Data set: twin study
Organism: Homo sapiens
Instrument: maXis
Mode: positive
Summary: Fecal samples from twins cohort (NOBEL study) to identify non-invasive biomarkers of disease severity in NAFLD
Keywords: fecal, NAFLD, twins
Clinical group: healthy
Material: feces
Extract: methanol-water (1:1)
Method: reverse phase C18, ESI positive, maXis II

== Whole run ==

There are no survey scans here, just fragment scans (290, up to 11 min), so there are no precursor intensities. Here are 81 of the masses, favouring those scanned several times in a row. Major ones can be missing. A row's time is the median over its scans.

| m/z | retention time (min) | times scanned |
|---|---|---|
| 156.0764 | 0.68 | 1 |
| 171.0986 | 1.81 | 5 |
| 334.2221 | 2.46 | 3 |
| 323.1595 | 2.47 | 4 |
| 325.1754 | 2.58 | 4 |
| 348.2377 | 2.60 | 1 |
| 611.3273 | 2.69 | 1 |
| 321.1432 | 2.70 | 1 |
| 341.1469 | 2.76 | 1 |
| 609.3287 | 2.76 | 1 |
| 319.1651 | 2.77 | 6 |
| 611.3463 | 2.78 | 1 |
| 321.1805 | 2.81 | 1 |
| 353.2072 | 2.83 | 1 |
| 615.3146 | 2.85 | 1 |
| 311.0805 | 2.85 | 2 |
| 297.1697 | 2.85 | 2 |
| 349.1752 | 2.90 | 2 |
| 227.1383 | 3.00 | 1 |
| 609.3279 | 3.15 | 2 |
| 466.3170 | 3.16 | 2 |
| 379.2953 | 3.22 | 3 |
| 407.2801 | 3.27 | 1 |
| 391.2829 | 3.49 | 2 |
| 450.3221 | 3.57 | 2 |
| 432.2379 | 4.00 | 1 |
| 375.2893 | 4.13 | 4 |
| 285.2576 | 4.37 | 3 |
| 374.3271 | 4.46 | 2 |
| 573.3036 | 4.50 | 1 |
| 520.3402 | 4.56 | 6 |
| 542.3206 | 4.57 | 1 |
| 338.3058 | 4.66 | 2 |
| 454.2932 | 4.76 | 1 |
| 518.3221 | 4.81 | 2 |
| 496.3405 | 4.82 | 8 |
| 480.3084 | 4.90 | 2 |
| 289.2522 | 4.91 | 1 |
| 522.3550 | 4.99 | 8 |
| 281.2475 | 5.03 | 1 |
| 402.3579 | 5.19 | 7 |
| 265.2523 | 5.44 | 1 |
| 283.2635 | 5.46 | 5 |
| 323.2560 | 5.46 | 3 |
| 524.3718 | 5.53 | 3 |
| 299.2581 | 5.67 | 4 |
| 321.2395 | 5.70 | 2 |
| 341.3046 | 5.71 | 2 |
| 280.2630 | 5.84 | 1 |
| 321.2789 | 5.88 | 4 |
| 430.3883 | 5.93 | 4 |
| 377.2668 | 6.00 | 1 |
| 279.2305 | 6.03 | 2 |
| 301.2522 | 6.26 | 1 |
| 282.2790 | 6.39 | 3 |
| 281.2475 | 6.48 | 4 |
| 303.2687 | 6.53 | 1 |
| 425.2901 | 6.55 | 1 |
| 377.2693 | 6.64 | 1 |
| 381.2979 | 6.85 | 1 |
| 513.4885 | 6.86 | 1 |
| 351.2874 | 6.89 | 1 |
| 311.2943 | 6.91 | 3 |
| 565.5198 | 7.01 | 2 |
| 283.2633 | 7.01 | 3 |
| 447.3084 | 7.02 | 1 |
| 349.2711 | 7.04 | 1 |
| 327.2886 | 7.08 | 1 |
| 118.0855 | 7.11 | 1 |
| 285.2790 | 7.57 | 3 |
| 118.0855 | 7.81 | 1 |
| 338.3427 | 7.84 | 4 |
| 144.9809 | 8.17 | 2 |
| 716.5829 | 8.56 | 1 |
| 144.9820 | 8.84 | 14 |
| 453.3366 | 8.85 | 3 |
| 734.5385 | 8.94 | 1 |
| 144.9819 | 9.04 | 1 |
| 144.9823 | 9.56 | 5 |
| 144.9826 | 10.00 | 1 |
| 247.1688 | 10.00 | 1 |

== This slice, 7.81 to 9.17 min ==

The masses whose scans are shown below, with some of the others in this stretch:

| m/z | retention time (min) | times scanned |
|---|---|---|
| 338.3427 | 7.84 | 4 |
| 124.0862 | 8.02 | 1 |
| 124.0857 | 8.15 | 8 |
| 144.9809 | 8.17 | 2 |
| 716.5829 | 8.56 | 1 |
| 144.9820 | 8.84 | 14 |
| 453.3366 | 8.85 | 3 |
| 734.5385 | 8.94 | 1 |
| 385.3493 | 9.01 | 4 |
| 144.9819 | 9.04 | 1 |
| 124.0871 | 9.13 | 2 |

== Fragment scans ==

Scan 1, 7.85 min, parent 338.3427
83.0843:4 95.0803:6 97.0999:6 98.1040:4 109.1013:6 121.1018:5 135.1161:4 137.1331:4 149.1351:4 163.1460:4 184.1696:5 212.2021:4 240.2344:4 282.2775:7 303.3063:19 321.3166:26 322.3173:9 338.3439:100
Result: Losses from the precursor: NH3 to 321.3166, H2O + NH3 to 303.3063. By mass alone: 135.1161 C10H15+, 109.1013 C8H13+, 97.0999 C7H13+, 83.0843 C6H11+.

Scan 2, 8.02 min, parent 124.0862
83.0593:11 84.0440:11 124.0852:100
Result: Composition C6H10N3+; not identified further. A better scan would help confirm this. Estimated probability 0.98.
Assigned peaks:
- 83.0593 = C4H7N2+ loss of C2H3N
- 124.0852 = precursor

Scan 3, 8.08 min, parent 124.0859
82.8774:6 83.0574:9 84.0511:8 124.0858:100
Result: Composition C6H10N3+; not identified further. A better scan would help confirm this.

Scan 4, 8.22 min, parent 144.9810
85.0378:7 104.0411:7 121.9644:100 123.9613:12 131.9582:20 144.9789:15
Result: Likely inorganic or metal-containing ion. Estimated probability 0.80.

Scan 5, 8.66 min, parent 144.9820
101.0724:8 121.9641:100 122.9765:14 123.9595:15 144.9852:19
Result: Likely inorganic or metal-containing ion. Estimated probability 0.80.

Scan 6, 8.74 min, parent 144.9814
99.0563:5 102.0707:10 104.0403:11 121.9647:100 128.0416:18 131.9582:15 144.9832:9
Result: Best ion formula, uncertain: C2H7ClO3P+. A better scan would help confirm this. Some main peaks are unassigned, so the spectrum may be mixed.

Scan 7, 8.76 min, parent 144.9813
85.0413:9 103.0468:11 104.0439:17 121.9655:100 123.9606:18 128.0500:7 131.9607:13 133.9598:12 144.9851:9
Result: Best ion formula, uncertain: C2H7ClO3P+. A better scan would help confirm this. Some main peaks are unassigned, so the spectrum may be mixed.

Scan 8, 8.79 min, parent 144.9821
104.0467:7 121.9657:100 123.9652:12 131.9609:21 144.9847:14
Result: Likely inorganic or metal-containing ion. Estimated probability 0.80.

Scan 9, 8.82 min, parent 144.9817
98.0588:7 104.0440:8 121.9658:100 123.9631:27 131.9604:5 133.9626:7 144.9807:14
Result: Likely inorganic or metal-containing ion. Estimated probability 0.80.

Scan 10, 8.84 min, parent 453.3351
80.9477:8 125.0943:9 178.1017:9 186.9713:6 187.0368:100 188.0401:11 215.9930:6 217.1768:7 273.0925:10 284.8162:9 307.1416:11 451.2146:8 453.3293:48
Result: Best ion formula, uncertain: C30H45O3+. A better scan would help confirm this. Some main peaks are unassigned, so the spectrum may be mixed.

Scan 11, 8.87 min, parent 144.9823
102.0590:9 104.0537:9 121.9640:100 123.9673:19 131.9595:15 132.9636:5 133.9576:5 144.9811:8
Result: Likely inorganic or metal-containing ion. Estimated probability 0.80.

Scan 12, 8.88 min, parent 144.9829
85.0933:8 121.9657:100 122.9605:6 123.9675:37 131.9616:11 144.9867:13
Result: Best ion formula, uncertain: C5H2N2NaS+. A better scan would help confirm this. Some main peaks are unassigned, so the spectrum may be mixed.

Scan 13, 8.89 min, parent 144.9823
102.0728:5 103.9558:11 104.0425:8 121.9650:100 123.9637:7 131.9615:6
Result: Likely inorganic or metal-containing ion. Estimated probability 0.80.

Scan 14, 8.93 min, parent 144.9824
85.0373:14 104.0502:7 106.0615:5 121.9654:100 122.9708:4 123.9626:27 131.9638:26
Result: Best ion formula, uncertain: C2H7ClO3P+. A better scan would help confirm this. Some main peaks are unassigned, so the spectrum may be mixed.

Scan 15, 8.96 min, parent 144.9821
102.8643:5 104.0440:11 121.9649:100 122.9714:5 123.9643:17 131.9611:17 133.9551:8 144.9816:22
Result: Likely inorganic or metal-containing ion. Estimated probability 0.80.

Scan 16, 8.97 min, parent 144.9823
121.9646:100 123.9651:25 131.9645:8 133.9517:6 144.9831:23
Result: Likely inorganic or metal-containing ion. Estimated probability 0.80.

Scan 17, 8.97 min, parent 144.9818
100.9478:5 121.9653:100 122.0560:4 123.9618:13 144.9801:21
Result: Best ion formula, uncertain: C2H7ClO3P+. Some main peaks are unassigned, so the spectrum may be mixed.

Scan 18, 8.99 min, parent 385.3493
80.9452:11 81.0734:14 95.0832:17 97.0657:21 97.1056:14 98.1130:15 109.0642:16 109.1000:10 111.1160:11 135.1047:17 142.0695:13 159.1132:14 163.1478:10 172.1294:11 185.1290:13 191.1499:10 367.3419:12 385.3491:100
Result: By mass alone: 163.1478 C12H19+, 111.1160 C8H15+, 109.1000 C8H13+.

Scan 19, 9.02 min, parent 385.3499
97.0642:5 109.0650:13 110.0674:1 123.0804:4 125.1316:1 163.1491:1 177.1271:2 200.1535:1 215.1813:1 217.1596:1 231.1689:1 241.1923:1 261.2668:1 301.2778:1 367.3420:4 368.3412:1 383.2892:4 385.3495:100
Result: By mass alone: 125.1316 C9H17+, 123.0804 C8H11O+, 109.0650 C7H9O+. Formula candidates: C24H49OS+ 0.19.

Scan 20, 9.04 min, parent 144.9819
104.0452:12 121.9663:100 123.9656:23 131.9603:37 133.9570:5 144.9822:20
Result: Likely inorganic or metal-containing ion. Estimated probability 0.80.

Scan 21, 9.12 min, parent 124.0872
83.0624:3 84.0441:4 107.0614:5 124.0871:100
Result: Best ion formula, uncertain: C6H10N3+. A better scan would help confirm this.

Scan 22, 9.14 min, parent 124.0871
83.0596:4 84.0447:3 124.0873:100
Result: Composition C6H10N3+; not identified further. A better scan would help confirm this. Estimated probability 0.97.
Assigned peaks:
- 83.0596 = C4H7N2+ loss of C2H3N
- 124.0873 = precursor

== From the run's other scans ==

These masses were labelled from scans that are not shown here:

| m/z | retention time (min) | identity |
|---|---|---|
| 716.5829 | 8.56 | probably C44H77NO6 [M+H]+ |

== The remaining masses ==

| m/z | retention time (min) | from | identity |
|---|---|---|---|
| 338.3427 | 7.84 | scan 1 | not assigned |
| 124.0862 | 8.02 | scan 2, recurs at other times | probably C6H10N3+ (perhaps background, or a peak's tail) |
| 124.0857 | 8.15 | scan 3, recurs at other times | probably C6H10N3+ (perhaps background, or a peak's tail) |
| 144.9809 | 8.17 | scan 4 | probably an inorganic or metal-containing ion |
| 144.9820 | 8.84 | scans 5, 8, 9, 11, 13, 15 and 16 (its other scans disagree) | probably an inorganic or metal-containing ion |
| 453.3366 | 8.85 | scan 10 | tentatively C30H45O3+ (the spectrum may be mixed) |
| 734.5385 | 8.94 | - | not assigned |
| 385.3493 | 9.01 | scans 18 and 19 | not assigned |
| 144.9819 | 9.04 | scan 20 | probably an inorganic or metal-containing ion |
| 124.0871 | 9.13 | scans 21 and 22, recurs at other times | tentatively C6H10N3+ (perhaps background, or a peak's tail) |